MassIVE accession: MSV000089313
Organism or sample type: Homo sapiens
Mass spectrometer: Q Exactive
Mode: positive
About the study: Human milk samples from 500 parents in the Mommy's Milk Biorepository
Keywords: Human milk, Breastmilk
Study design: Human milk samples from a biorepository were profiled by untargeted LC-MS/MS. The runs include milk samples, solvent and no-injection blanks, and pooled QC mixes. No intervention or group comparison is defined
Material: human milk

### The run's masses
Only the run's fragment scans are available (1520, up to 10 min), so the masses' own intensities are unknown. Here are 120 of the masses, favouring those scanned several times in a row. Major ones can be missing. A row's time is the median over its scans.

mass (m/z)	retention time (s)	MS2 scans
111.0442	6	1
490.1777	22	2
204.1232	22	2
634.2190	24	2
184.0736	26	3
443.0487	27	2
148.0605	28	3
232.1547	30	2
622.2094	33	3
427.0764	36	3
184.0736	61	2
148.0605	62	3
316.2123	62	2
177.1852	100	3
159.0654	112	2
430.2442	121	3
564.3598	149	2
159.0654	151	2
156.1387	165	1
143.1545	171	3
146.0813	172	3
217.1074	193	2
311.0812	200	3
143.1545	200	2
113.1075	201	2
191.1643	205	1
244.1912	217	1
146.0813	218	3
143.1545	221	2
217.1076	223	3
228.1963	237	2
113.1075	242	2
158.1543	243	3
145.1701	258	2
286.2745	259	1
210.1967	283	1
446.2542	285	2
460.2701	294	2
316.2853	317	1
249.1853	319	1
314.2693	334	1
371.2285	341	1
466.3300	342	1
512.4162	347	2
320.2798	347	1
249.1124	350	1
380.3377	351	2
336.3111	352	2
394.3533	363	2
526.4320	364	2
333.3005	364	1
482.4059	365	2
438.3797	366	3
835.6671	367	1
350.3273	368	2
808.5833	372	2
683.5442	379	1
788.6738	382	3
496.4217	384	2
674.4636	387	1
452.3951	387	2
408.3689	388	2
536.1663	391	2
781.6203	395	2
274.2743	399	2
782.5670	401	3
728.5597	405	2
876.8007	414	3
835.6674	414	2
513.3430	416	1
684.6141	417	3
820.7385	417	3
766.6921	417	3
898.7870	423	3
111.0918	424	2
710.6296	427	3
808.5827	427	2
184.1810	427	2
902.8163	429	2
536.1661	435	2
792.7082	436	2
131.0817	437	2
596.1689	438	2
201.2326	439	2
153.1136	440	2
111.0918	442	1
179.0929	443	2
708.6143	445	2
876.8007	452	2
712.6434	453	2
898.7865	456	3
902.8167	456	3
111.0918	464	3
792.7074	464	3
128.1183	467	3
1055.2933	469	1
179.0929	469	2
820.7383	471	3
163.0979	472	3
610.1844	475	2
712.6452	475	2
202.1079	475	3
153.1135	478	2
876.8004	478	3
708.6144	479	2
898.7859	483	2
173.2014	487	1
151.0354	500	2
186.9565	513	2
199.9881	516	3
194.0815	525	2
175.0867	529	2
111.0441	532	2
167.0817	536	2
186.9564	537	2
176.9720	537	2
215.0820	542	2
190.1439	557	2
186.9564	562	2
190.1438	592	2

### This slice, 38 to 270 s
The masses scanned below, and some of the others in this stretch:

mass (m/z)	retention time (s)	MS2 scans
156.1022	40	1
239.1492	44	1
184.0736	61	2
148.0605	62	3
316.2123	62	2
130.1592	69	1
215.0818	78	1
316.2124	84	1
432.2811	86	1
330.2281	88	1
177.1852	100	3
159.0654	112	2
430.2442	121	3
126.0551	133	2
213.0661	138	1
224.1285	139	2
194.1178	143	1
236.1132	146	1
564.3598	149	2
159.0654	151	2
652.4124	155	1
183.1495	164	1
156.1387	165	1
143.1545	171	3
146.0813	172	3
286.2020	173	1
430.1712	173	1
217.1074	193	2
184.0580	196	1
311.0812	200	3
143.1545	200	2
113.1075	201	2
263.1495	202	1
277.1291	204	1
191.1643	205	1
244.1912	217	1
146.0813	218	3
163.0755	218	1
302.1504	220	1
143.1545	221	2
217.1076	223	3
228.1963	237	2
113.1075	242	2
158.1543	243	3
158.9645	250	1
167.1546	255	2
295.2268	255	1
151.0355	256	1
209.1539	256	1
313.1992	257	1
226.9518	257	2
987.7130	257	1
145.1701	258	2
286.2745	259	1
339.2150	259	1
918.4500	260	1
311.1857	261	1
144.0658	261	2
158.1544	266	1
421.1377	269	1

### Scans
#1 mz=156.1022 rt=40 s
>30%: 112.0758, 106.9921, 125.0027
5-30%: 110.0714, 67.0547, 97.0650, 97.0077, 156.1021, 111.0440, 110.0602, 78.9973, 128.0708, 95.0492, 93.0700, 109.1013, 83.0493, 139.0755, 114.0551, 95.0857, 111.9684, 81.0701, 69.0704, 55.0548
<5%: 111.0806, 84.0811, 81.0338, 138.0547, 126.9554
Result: The ion is C8H14NO2+.
Peaks: 55.0548 C4H7+ | 67.0547 C5H7+ | 69.0704 C5H9+ | 81.0338 C5H5O+ | 81.0701 C6H9+ | 83.0493 C5H7O+ | 84.0811 C5H10N+ | 93.0700 C7H9+ | 95.0492 C6H7O+ | 95.0857 C7H11+ | 97.0650 C6H9O+ | 110.0602 C6H8NO+ | 111.0440 C6H7O2+ | 111.0806 C7H11O+ | 112.0758 C6H10NO+ | 114.0551 C5H8NO2+ | 128.0708 C6H10NO2+ | 139.0755 C8H11O2+ | 156.1021 precursor

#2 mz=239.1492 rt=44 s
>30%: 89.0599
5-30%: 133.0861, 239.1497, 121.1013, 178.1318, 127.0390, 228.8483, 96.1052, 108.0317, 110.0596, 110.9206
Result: [M+H]+ of C10H22O6; best candidate, uncertain: pentaethylene glycol, OCCOCCOCCOCCOCCO.
Chance of each structure for C10H22O6 [M+H]+: pentaethylene glycol, OCCOCCOCCOCCOCCO: 0.57 | not listed: 0.43
Peaks: 89.0599 C4H9O2+ | 121.1013 C9H13+ | 127.0390 C6H7O3+ | 133.0861 C6H13O3+ | 239.1497 precursor

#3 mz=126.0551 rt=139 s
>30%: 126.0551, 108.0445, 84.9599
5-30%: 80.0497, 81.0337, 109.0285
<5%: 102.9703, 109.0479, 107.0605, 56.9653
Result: C6H8NO2+; most likely C6H7NO2 as [M+H]+. No structure assigned.
Chance of each structure for C6H7NO2 [M+H]+: 4-aminobenzene-1,3-diol, Nc1ccc(O)cc1O: 0.11 | 4-Aminocatechol, Nc1ccc(O)c(O)c1: 0.11 | 3-aminobenzene-1,2-diol, Nc1cccc(O)c1O: 0.07 | 2-aminobenzene-1,3-diol, Nc1c(O)cccc1O: 0.05 | aminohydroquinone, Nc1cc(O)ccc1O: 0.04 | not listed: 0.62
Peaks: 80.0497 C5H6N+ | 81.0337 C5H5O+ | 108.0445 C6H6NO+ | 109.0285 C6H5O2+ | 126.0551 precursor

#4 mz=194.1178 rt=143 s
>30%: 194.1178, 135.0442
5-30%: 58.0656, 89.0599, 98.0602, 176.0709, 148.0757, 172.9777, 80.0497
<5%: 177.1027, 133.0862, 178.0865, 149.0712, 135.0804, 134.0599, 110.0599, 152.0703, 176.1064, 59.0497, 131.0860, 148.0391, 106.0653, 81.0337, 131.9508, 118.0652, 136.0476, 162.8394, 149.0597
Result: The ion is C11H16NO2+.
Chance of each structure: (3-carboxyphenyl)methyl-trimethylazanium, C[N+](C)(C)Cc1cccc(C(=O)O)c1 as [M]+: 0.22 | (4-carboxyphenyl)methyl-trimethylazanium, C[N+](C)(C)Cc1ccc(C(=O)O)cc1 as [M]+: 0.15 | 1,3-Benzodioxolylbutanamine, CCC(N)Cc1ccc2c(c1)OCO2 as [M+H]+: 0.08 | C[N+](C)(C)Cc1ccc2c(c1)OCO2 as [M]+ (in silico): 0.03 | not listed: 0.52
Peaks: 58.0656 C3H8N+ | 59.0497 C3H7O+ | 80.0497 C5H6N+ | 81.0337 C5H5O+ | 98.0602 C5H8NO+ | 106.0653 C7H8N+ | 110.0599 C6H8NO+ | 118.0652 C8H8N+ | 131.0860 C10H11+ | 134.0599 C8H8NO+ | 135.0442 C8H7O2+ | 135.0804 C9H11O+ | 148.0757 C9H10NO+ | 149.0597 C9H9O2+ | 152.0703 C8H10NO2+ | 176.1064 C11H14NO+ | 178.0865 C10H12NO2+ | 194.1178 precursor

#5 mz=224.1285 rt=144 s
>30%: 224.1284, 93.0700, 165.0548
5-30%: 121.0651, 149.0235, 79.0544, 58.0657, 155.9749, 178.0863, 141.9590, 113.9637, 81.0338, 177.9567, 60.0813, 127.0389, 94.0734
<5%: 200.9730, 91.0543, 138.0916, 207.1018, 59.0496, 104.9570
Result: The ion is C12H18NO3+.
Peaks: 58.0657 C3H8N+ | 59.0496 C3H7O+ | 60.0813 C3H10N+ | 79.0544 C6H7+ | 81.0338 C5H5O+ | 91.0543 C7H7+ | 93.0700 C7H9+ | 121.0651 C8H9O+ | 127.0389 C6H7O3+ | 138.0916 C8H12NO+ | 165.0548 C9H9O3+ | 178.0863 C10H12NO2+ | 207.1018 C12H15O3+ | 224.1284 precursor

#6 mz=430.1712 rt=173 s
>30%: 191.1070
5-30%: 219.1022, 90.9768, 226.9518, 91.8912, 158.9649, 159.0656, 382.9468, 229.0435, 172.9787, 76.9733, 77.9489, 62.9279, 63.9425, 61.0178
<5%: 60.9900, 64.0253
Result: C19H28NO10+; most likely C19H24O10 as [M+NH4]+. No structure assigned.
Peaks: 159.0656 C7H11O4+ | 191.1070 C12H15O2+ | 219.1022 C13H15O3+

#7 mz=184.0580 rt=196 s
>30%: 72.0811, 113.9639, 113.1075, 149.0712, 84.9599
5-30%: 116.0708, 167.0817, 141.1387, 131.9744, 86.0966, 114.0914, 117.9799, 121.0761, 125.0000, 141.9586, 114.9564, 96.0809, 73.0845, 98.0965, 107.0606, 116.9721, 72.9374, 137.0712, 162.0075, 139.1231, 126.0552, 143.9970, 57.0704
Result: Ion formula probably C6H11NNaO4+. Some main peaks are unassigned, so the spectrum may be mixed.

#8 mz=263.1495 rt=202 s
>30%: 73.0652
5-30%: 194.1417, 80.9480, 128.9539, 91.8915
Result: Fragments with one fitting formula: 73.0652 C4H9O+. Ranked ion formulas (unconfirmed): C12H23O6+ 0.36. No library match.

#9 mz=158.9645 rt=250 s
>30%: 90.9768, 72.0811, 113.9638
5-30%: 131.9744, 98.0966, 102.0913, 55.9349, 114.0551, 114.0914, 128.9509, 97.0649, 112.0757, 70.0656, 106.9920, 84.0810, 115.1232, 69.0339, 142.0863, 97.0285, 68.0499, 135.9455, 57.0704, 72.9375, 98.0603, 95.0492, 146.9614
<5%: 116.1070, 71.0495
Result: Likely salt cluster ion. This scan alone may not settle the call.

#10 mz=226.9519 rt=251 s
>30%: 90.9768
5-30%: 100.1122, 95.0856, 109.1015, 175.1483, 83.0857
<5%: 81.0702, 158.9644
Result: Likely salt cluster ion.

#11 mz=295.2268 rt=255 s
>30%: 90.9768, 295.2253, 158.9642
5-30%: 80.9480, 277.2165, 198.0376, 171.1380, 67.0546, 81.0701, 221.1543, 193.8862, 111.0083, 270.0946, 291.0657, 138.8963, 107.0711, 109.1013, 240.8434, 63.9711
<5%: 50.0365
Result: The ion is C18H31O3+. This scan alone may not settle the call. Some main peaks are unassigned, so the spectrum may be mixed.

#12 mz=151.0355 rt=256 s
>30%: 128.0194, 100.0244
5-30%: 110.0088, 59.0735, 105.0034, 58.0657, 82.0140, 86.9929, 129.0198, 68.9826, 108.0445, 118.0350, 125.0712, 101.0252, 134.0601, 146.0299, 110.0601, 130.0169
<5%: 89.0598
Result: Probably not a sample metabolite as such: magnesium adduct ion, MgC5H7N2O2+. This scan alone may not settle the call.

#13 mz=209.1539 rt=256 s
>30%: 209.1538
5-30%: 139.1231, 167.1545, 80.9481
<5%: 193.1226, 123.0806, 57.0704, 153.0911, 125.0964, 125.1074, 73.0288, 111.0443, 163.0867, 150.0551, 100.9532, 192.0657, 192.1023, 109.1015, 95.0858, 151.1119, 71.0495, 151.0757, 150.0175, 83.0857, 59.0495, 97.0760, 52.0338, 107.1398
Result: Ion formula probably C13H21O2+.

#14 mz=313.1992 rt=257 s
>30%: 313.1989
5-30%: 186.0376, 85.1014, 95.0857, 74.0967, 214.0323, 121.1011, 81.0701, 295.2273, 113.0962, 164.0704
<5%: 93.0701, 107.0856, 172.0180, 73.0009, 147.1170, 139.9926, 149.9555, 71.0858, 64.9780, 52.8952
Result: Fragments with one fitting formula: 147.1170 C11H15+, 121.1011 C9H13+, 113.0962 C7H13O+, 107.0856 C8H11+, 95.0857 C7H11+, 93.0701 C7H9+, 85.1014 C6H13+, 81.0701 C6H9+, 74.0967 C4H12N+, 71.0858 C5H11+. No formula scored well. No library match.

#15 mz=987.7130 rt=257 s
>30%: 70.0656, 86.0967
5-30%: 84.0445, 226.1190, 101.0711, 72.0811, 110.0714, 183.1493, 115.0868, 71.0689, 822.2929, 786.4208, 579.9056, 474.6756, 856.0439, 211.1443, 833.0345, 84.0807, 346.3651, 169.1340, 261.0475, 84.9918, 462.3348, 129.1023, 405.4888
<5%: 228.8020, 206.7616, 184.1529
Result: Fragments with one fitting formula: 169.1340 C9H17N2O+, 129.1023 C6H13N2O+, 115.0868 C5H11N2O+, 110.0714 C5H8N3+, 101.0711 C4H9N2O+, 86.0967 C5H12N+, 84.0807 C5H10N+, 84.0445 C4H6NO+, 72.0811 C4H10N+, 70.0656 C4H8N+. Often a marker: 86.0967 (leucine or isoleucine immonium), 84.0445 (glutamate or glutamine fragment), 70.0656 (proline immonium); isomers are possible. No formula scored well. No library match.

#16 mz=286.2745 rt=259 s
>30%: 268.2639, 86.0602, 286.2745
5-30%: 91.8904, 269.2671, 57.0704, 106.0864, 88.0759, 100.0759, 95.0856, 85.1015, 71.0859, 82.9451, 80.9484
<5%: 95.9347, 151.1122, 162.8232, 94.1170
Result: The ion is C17H36NO2+.
Peaks: 57.0704 C4H9+ | 71.0859 C5H11+ | 85.1015 C6H13+ | 86.0602 C4H8NO+ | 88.0759 C4H10NO+ | 95.0856 C7H11+ | 100.0759 C5H10NO+ | 106.0864 C4H12NO2+ | 151.1122 C10H15O+ | 268.2639 C17H34NO+ | 286.2745 precursor

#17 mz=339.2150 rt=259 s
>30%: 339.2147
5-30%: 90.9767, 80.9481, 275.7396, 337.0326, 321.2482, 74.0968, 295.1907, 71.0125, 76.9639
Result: Ion formula probably C17H32NaO5+. Another ion of the same compound would help confirm this.

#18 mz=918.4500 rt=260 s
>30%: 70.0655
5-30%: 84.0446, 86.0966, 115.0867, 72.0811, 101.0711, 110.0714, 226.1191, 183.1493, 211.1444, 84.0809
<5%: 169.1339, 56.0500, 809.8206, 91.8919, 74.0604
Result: Fragments with one fitting formula: 115.0867 C5H11N2O+, 110.0714 C5H8N3+, 101.0711 C4H9N2O+, 86.0966 C5H12N+, 84.0809 C5H10N+, 84.0446 C4H6NO+, 72.0811 C4H10N+, 70.0655 C4H8N+. Often a marker: 86.0966 (leucine or isoleucine immonium), 84.0446 (glutamate or glutamine fragment), 70.0655 (proline immonium); isomers are possible. No formula scored well. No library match.

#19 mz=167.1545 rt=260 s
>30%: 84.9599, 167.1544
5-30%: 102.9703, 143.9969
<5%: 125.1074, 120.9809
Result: Ion formula probably C10H19N2+. This spectrum alone may not be enough to confirm it. Some main peaks are unassigned, so the spectrum may be mixed.

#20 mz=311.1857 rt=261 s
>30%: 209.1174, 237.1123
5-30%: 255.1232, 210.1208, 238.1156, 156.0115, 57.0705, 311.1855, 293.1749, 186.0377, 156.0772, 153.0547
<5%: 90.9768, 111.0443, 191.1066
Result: C17H27O5+; most likely C17H26O5 as [M+H]+. No structure assigned.
Peaks: 57.0705 C4H9+ | 111.0443 C6H7O2+ | 153.0547 C8H9O3+ | 191.1066 C12H15O2+ | 209.1174 C12H17O3+ | 237.1123 C13H17O4+ | 255.1232 C13H19O5+ | 293.1749 C17H25O4+ | 311.1855 precursor

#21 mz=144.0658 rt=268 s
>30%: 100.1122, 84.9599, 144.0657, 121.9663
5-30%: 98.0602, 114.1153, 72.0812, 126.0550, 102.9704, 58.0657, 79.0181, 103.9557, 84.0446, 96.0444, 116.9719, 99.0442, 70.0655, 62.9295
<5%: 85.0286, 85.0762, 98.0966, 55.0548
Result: The ion is C6H10NO3+. Another ion of the same compound would help confirm this. Some main peaks are unassigned, so the spectrum may be mixed.

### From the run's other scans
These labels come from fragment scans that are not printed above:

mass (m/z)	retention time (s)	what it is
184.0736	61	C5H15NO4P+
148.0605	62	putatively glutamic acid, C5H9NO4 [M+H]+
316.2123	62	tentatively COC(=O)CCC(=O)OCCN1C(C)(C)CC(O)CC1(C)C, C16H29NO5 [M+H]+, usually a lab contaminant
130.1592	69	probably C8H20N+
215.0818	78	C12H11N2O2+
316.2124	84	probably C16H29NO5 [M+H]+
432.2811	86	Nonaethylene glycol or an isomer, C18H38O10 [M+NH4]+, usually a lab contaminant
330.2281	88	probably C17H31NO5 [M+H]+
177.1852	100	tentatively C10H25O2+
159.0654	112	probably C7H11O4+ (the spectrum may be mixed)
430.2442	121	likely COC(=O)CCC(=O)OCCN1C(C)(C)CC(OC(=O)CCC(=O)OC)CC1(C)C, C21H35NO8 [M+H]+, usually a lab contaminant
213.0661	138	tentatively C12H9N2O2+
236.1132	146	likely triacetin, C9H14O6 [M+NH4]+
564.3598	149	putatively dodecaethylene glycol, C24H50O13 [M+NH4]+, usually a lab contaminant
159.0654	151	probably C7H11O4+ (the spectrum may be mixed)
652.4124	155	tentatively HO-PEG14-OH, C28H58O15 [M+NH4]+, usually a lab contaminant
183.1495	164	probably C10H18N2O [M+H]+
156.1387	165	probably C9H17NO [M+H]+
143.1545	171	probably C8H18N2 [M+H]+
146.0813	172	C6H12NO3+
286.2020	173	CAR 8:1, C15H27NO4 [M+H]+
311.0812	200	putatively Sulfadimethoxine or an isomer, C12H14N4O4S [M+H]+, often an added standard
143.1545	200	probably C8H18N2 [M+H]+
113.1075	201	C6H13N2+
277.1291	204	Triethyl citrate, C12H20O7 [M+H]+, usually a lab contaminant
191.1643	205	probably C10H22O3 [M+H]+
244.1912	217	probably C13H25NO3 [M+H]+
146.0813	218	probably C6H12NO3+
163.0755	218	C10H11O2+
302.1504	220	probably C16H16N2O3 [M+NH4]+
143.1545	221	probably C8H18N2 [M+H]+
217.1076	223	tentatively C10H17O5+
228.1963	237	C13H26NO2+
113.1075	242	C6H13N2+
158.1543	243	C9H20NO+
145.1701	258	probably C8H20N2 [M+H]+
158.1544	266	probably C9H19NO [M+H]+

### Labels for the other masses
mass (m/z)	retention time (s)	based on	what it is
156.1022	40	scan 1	C8H14NO2+
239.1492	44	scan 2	tentatively pentaethylene glycol, C10H22O6 [M+H]+, usually a lab contaminant
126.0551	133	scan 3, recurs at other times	probably C6H7NO2 [M+H]+ (perhaps background, or a peak's tail)
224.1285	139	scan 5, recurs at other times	C12H18NO3+ (perhaps background, or a peak's tail)
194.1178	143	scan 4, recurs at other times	C11H16NO2+ (perhaps background, or a peak's tail)
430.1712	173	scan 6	probably C19H24O10 [M+NH4]+
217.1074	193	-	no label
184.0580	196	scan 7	tentatively C6H11NNaO4+ (the spectrum may be mixed)
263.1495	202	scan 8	no label
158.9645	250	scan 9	probably a salt cluster ion
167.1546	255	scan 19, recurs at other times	tentatively C10H19N2+ (the spectrum may be mixed) (perhaps background, or a peak's tail)
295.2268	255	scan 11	probably C18H31O3+ (the spectrum may be mixed)
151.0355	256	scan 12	probably a magnesium adduct ion
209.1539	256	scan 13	tentatively C13H21O2+
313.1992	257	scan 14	no label
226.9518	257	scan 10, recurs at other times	probably a salt cluster ion (perhaps background, or a peak's tail)
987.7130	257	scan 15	no label
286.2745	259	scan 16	C17H36NO2+
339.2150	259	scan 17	tentatively C17H32NaO5+
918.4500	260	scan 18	no label
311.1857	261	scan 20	probably C17H26O5 [M+H]+
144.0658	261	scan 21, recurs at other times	probably C6H10NO3+ (the spectrum may be mixed) (perhaps background, or a peak's tail)
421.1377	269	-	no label